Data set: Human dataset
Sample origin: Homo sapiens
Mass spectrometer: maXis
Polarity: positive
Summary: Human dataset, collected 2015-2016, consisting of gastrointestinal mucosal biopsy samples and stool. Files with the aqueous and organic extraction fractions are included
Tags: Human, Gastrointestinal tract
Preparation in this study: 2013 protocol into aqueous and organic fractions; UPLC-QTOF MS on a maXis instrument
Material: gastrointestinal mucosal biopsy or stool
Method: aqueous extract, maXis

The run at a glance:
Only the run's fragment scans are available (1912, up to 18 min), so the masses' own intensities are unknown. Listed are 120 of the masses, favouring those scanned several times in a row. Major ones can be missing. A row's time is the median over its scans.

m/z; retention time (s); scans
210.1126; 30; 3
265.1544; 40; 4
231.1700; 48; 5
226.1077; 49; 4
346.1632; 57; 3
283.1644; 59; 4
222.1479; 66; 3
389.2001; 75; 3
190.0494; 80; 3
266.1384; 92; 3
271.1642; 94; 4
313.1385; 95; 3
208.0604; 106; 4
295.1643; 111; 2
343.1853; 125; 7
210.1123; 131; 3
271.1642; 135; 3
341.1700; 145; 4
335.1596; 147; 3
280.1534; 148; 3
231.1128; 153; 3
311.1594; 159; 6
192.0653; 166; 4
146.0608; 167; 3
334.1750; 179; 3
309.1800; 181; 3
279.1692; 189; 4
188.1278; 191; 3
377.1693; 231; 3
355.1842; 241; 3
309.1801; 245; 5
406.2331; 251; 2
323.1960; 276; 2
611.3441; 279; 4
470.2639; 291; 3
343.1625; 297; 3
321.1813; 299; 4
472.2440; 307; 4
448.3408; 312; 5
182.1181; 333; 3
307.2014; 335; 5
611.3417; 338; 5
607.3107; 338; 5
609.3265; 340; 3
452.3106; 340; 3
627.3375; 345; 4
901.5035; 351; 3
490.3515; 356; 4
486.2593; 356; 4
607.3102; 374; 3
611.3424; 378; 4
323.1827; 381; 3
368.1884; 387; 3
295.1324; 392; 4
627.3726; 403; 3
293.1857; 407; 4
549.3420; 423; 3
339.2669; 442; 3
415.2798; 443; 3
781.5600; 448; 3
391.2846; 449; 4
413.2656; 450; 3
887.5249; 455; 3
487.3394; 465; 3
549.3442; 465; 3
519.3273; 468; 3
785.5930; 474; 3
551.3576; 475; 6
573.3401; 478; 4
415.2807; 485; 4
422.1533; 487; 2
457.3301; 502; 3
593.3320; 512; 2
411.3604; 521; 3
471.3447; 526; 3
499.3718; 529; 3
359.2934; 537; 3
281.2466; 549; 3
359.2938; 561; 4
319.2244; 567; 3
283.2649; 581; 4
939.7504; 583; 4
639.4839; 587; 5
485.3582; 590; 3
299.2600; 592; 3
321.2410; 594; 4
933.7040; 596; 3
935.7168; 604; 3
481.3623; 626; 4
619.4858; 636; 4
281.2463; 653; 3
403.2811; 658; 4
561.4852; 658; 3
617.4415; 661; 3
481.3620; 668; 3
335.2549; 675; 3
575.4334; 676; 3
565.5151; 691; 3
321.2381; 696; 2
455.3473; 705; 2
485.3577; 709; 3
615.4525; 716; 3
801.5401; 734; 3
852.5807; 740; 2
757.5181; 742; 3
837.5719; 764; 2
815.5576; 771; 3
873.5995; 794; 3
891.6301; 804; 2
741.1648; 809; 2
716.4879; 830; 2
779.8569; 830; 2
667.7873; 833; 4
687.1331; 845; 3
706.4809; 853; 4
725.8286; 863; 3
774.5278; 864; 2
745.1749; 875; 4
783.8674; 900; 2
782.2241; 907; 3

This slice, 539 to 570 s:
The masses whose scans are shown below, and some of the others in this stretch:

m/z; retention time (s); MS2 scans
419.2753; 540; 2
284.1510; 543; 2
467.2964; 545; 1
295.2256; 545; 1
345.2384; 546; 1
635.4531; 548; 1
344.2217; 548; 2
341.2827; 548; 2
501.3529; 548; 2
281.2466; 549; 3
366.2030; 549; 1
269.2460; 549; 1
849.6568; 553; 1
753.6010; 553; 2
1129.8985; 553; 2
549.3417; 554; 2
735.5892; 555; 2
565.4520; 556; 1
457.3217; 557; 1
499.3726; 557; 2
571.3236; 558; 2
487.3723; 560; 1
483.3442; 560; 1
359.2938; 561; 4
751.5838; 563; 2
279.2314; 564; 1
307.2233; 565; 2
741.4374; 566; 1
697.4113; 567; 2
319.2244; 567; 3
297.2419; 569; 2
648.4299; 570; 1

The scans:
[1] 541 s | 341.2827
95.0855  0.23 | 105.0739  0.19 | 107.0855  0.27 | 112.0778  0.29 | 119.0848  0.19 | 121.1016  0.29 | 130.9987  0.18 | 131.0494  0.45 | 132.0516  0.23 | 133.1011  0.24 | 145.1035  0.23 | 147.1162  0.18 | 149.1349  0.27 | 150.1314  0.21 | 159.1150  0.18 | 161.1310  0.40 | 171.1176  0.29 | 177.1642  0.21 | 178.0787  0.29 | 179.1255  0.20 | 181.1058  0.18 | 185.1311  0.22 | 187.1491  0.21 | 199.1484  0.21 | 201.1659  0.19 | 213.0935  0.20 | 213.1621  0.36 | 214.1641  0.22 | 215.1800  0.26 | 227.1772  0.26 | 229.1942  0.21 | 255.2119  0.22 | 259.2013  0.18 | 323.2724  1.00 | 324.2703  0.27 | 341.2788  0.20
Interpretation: Composition C24H37O+; not identified further.

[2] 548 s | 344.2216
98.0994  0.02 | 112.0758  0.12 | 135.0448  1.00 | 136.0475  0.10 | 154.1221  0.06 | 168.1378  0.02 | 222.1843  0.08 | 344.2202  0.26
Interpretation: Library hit: Piperolein B; C21H29NO3; [M+H]+; O=C(CCCCCCC=Cc1ccc2c(c1)OCO2)N1CCCCC1.
Assigned peaks:
- 344.2202 = precursor
- 222.1843 = C14H24NO+
- 168.1378 = C10H18NO+
- 154.1221 = C9H16NO+
- 135.0448 = C8H7O2+
- 112.0758 = C6H10NO+

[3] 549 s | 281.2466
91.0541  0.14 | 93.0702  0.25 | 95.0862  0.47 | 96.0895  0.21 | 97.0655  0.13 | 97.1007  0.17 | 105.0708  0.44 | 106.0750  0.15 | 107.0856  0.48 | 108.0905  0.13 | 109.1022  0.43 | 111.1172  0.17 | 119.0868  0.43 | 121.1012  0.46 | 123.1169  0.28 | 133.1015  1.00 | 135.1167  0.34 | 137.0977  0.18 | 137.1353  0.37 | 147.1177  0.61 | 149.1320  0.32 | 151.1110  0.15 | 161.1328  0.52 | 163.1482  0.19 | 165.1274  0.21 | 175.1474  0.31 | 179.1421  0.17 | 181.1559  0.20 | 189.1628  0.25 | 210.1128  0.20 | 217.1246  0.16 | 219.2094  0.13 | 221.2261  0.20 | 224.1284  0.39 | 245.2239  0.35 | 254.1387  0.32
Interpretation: Composition C18H33O2+; not identified further. This scan alone may not settle the call. (p = 0.98).
Assigned peaks:
- 221.2261 = C16H29+ (C2H4O2 lost)
- 219.2094 = C16H27+ (C2H6O2 lost)
- 179.1421 = C12H19O+
- 165.1274 = C11H17O+
- 163.1482 = C12H19+
- 151.1110 = C10H15O+
- 149.1320 = C11H17+
- 147.1177 = C11H15+
- 135.1167 = C10H15+
- 133.1015 = C10H13+
- 123.1169 = C9H15+
- 121.1012 = C9H13+
- 111.1172 = C8H15+
- 107.0856 = C8H11+
- 105.0708 = C8H9+
- 97.1007 = C7H13+
- 97.0655 = C6H9O+
- 95.0862 = C7H11+
- 93.0702 = C7H9+
- 91.0541 = C7H7+

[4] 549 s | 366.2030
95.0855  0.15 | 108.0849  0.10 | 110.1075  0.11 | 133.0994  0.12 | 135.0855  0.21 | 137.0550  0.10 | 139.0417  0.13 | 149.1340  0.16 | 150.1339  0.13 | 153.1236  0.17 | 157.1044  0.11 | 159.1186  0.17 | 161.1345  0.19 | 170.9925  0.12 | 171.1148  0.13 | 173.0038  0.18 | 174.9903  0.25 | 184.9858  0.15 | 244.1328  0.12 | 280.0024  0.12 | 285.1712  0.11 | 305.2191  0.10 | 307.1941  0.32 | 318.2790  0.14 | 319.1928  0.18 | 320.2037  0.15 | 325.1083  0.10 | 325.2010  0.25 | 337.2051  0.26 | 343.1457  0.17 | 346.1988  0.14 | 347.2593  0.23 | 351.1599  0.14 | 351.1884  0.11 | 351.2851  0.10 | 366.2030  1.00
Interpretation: Comes out with scan 2, and the two masses fit one molecule, C21H29NO3, as [M+H]+ there and [M+Na]+ here. That would make the ion C21H29NNaO3+.

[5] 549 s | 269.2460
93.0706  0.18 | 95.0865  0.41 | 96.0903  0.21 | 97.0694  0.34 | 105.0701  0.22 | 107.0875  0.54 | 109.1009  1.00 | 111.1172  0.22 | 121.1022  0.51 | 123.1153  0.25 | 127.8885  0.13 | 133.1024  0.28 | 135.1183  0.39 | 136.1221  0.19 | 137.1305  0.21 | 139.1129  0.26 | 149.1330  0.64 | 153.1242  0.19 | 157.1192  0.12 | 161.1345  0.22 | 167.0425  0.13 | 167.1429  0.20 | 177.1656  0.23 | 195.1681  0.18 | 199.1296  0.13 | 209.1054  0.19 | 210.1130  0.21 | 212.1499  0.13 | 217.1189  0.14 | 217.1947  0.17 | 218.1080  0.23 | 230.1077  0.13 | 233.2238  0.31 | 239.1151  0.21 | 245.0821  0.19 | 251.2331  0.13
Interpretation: Composition C17H33O2+; not identified further. Much of the strong signal is not assigned to this ion.

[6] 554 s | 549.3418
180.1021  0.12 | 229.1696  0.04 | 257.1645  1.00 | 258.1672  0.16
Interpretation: Formula candidates: C32H45N4O4+ 0.08.

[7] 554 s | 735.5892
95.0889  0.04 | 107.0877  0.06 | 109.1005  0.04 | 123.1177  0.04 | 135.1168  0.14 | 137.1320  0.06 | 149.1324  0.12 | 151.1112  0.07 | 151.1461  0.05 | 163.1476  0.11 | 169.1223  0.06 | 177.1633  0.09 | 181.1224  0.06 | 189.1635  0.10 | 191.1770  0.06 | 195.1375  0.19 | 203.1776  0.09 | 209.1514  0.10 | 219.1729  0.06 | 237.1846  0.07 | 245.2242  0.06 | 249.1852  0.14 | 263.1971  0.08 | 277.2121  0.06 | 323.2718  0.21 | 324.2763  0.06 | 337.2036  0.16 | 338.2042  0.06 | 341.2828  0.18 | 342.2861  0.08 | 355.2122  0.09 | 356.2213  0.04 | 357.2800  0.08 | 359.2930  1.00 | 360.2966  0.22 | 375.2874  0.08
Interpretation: [M+H]+ of C48H78O5; a weak lead is CC(CCC(=O)OC1CCC2(C)C(CCC3C2CCC2(C)C(C(C)CCC(=O)O)CCC32)C1)C1CCC2C3CCC4CC(O)CCC4(C)C3CCC12C or something close to it. (p = 0.51).
Assigned peaks:
- 375.2874 = C24H39O3+
- 359.2930 = C24H39O2+
- 357.2800 = C24H37O2+
- 341.2828 = C24H37O+
- 323.2718 = C24H35+
- 249.1852 = C16H25O2+
- 237.1846 = C15H25O2+
- 195.1375 = C12H19O2+
- 189.1635 = C14H21+
- 181.1224 = C11H17O2+
- 177.1633 = C13H21+
- 169.1223 = C10H17O2+
- 163.1476 = C12H19+
- 151.1112 = C10H15O+
- 149.1324 = C11H17+
- 137.1320 = C10H17+
- 135.1168 = C10H15+
- 123.1177 = C9H15+
- 109.1005 = C8H13+
Possible structures for C48H78O5 [M+H]+ (probability):
- CC(CCC(=O)OC1CCC2(C)C(CCC3C2CCC2(C)C(C(C)CCC(=O)O)CCC32)C1)C1CCC2C3CCC4CC(O)CCC4(C)C3CCC12C, p=25%
- CC(CCC(=O)OC(=O)CCC(C)C1CCC2C3CCC4CC(O)CCC4(C)C3CCC12C)C1CCC2C3CCC4CC(O)CCC4(C)C3CCC12C, p=4%
- none of these, p=71%

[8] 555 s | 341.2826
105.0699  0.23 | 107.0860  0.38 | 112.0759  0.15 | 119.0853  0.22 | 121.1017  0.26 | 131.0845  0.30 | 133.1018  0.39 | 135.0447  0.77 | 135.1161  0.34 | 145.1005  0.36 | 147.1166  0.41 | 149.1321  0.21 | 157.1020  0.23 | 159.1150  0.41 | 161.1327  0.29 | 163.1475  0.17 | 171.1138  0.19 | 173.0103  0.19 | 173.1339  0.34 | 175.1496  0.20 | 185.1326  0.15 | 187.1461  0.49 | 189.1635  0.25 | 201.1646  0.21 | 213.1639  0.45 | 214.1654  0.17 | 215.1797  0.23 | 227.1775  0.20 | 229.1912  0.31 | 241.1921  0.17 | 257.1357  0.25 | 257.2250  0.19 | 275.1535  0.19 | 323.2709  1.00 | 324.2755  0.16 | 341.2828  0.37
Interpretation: Composition C24H37O+; not identified further.

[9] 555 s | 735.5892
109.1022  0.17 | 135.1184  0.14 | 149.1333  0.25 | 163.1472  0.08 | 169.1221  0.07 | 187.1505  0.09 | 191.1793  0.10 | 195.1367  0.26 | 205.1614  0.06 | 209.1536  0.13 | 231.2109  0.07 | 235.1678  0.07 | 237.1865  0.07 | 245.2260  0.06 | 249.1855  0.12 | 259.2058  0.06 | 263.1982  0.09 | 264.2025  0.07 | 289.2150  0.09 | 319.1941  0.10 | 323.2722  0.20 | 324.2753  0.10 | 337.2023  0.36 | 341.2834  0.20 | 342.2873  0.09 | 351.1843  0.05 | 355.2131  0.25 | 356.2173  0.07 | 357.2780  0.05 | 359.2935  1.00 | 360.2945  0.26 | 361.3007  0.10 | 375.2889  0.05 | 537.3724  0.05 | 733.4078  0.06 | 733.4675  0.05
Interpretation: [M+H]+ of C48H78O5; a weak lead is CC(CCC(=O)OC1CCC2(C)C(CCC3C2CCC2(C)C(C(C)CCC(=O)O)CCC32)C1)C1CCC2C3CCC4CC(O)CCC4(C)C3CCC12C or something close to it. (p = 0.51).
Assigned peaks:
- 375.2889 = C24H39O3+
- 359.2935 = C24H39O2+
- 357.2780 = C24H37O2+
- 341.2834 = C24H37O+
- 337.2023 = C19H29O5+
- 323.2722 = C24H35+
- 289.2150 = C19H29O2+
- 259.2058 = C18H27O+
- 249.1855 = C16H25O2+
- 245.2260 = C18H29+
- 235.1678 = C15H23O2+
- 231.2109 = C17H27+
- 209.1536 = C13H21O2+
- 195.1367 = C12H19O2+
- 191.1793 = C14H23+
- 169.1221 = C10H17O2+
- 163.1472 = C12H19+
- 149.1333 = C11H17+
Possible structures for C48H78O5 [M+H]+ (probability):
- CC(CCC(=O)OC1CCC2(C)C(CCC3C2CCC2(C)C(C(C)CCC(=O)O)CCC32)C1)C1CCC2C3CCC4CC(O)CCC4(C)C3CCC12C, p=24%
- CC(CCC(=O)OC(=O)CCC(C)C1CCC2C3CCC4CC(O)CCC4(C)C3CCC12C)C1CCC2C3CCC4CC(O)CCC4(C)C3CCC12C, p=4%
- none of these, p=72%

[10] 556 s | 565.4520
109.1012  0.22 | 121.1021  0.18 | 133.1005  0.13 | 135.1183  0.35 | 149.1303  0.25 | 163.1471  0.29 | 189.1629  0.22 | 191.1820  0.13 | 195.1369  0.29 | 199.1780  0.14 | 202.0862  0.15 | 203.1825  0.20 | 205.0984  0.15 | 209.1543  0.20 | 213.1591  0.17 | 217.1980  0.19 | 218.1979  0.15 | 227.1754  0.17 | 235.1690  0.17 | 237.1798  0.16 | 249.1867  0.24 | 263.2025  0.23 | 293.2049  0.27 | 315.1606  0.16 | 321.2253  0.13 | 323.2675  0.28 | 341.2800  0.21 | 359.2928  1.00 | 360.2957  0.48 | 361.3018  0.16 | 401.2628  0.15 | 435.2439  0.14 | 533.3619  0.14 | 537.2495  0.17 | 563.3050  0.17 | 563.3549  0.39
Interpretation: Low-mass fragments fit 133.1005 C10H13+, 121.1021 C9H13+, 109.1012 C8H13+.

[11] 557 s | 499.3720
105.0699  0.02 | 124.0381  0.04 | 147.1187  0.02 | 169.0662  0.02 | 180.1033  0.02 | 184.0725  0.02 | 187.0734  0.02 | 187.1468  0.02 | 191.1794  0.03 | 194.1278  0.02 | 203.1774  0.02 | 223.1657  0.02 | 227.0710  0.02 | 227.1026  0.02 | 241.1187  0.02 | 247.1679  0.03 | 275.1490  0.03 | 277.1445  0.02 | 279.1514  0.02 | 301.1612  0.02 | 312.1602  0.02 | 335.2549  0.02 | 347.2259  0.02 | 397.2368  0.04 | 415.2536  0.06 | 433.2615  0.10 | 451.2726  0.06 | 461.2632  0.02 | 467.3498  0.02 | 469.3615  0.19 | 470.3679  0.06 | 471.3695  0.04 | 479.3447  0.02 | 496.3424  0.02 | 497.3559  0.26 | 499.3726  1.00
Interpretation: Mass differences fit CH2O to 469.3615. Low-mass fragments fit 105.0699 C8H9+.

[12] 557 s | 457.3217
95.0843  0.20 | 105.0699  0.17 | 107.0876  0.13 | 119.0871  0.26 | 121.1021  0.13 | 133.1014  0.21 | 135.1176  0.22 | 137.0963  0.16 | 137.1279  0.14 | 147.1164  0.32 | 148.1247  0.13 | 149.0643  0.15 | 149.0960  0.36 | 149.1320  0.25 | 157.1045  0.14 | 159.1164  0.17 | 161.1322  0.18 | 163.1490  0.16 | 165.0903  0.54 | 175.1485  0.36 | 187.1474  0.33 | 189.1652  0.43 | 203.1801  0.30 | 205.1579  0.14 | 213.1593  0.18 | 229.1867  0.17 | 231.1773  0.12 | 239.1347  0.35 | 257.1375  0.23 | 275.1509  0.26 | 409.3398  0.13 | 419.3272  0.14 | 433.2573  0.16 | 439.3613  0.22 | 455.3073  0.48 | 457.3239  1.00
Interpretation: Low-mass fragments fit 163.1490 C12H19+, 161.1322 C12H17+, 159.1164 C12H15+, 149.1320 C11H17+, 147.1164 C11H15+, 137.0963 C9H13O+, 135.1176 C10H15+, 133.1014 C10H13+, 121.1021 C9H13+, 105.0699 C8H9+.

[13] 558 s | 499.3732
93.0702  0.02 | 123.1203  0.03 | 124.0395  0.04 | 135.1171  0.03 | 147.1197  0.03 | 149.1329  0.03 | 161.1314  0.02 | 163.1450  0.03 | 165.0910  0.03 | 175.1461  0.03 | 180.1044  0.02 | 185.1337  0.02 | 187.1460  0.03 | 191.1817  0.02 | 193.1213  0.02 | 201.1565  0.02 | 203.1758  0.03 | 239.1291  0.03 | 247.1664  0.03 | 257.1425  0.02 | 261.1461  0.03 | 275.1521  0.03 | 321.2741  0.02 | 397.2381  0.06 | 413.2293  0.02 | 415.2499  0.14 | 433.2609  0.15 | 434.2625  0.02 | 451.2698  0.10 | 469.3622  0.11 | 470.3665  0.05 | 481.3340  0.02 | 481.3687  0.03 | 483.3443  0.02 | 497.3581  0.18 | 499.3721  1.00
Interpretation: Mass differences fit CH2O to 469.3622. Low-mass fragments fit 149.1329 C11H17+, 135.1171 C10H15+, 124.0395 C6H6NO2+, 93.0702 C7H9+.

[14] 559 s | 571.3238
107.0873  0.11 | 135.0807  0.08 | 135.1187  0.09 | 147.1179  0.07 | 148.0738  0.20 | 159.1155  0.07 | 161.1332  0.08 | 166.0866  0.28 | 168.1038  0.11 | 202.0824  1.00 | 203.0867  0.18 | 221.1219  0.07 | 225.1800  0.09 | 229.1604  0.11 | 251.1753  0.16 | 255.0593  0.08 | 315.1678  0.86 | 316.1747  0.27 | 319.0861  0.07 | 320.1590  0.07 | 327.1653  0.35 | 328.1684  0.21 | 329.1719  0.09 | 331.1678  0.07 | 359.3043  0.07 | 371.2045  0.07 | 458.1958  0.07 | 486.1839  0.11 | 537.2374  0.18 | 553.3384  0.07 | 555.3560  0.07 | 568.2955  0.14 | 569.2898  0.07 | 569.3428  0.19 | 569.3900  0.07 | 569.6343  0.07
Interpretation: Low-mass fragments fit 161.1332 C12H17+, 135.0807 C9H11O+.

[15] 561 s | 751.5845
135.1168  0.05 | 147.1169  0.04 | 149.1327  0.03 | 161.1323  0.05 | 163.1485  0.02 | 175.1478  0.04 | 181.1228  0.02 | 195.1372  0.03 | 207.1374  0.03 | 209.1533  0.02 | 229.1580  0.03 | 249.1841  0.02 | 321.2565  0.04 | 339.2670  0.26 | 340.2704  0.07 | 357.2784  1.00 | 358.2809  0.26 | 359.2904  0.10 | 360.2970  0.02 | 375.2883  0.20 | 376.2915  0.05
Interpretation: Ion C48H79O6+, likely [M+H]+ of C48H78O6; structure open. (p = 0.82). Likely class: Steroids and steroid derivatives.
Assigned peaks:
- 375.2883 = C24H39O3+
- 357.2784 = C24H37O2+
- 339.2670 = C24H35O+
- 321.2565 = C24H33+
- 161.1323 = C12H17+
- 135.1168 = C10H15+
Possible structures for C48H78O6 [M+H]+ (probability):
- CC(CCC(=O)O)C1CCC2C3CCC4CC(OC(=O)CCC(C)C5CCC6C7CC(O)C8CC(O)CCC8(C)C7CCC56C)CCC4(C)C3CCC12C, p=12%
- CC(CCC(=O)OC1CCC2(C)C(CCC3C2CC(O)C2(C)C(C(C)CCC(=O)O)CCC32)C1)C1CCC2C3CCC4CC(O)CCC4(C)C3CCC12C, p=9%
- CC(CCC(=O)O)C1CCC2C3CCC4CC(OC(=O)CCC(C)C5CCC6C7CCC8CC(O)CCC8(C)C7CC(O)C56C)CCC4(C)C3CCC12C, p=8%
- CC(CCC(=O)OC1CCC2(C)C(C1)CC(O)C1C2CCC2(C)C(C(C)CCC(=O)O)CCC12)C1CCC2C3CCC4CC(O)CCC4(C)C3CCC12C (in silico), p=6%
- CC(CCC(=O)O)C1CCC2C3CCC4CC(OC(=O)CCC(C)C5CCC6C7C(O)CC8CC(O)CCC8(C)C7CCC56C)CCC4(C)C3CCC12C, p=5%
- none of these, p=60%

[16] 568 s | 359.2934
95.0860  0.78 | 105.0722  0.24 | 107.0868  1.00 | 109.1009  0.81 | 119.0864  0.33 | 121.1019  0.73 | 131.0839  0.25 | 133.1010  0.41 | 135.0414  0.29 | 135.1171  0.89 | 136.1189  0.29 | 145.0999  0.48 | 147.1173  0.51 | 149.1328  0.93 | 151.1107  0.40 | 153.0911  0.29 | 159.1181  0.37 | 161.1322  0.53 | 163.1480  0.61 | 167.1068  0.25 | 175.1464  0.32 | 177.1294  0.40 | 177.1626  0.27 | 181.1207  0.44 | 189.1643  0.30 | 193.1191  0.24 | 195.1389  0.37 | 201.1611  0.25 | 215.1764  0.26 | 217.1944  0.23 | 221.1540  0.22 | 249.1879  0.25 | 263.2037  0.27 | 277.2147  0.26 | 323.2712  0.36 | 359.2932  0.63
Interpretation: Composition C24H39O2+; not identified further. (p = 1.00).
Assigned peaks:
- 359.2932 = precursor
- 277.2147 = C18H29O2+ (C6H10 lost)
- 221.1540 = C14H21O2+
- 217.1944 = C16H25+
- 195.1389 = C12H19O2+
- 189.1643 = C14H21+
- 167.1068 = C10H15O2+
- 163.1480 = C12H19+
- 161.1322 = C12H17+
- 153.0911 = C9H13O2+
- 149.1328 = C11H17+
- 147.1173 = C11H15+
- 135.1171 = C10H15+
- 133.1010 = C10H13+
- 121.1019 = C9H13+
- 119.0864 = C9H11+
- 109.1009 = C8H13+
- 95.0860 = C7H11+

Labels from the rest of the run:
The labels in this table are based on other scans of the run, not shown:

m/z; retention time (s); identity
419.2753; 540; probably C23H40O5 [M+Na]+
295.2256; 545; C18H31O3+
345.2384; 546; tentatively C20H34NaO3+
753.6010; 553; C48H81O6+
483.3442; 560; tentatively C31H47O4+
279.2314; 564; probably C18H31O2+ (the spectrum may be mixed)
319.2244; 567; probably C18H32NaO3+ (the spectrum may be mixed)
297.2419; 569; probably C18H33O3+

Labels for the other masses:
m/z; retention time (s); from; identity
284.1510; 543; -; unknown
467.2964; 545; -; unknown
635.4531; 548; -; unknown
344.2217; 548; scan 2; putatively Piperolein B, C21H29NO3 [M+H]+
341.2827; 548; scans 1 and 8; probably C24H37O+
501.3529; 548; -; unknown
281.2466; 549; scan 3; probably C18H33O2+
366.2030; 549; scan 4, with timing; probably [M+Na]+ of the molecule that gives 344.2217 (putatively Piperolein B)
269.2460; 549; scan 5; probably C17H33O2+ (the spectrum may be mixed)
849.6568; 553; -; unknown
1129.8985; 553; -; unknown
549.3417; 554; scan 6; unknown
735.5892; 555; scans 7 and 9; tentatively CC(CCC(=O)OC1CCC2(C)C(CCC3C2CCC2(C)C(C(C)CCC(=O)O)CCC32)C1)C1CCC2C3CCC4CC(O)CCC4(C)C3CCC12C or an isomer, C48H78O5 [M+H]+
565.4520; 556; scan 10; unknown
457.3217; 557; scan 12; unknown
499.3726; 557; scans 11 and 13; unknown
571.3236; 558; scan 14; unknown
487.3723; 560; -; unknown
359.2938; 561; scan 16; C24H39O2+
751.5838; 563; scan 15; probably C48H78O6 [M+H]+
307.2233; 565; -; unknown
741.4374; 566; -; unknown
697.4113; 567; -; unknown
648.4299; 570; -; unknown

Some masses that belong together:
- At 548 s, 2 masses probably come from one molecule, putatively Piperolein B (C21H29NO3): 344.2217 [M+H]+ and 366.2030 [M+Na]+.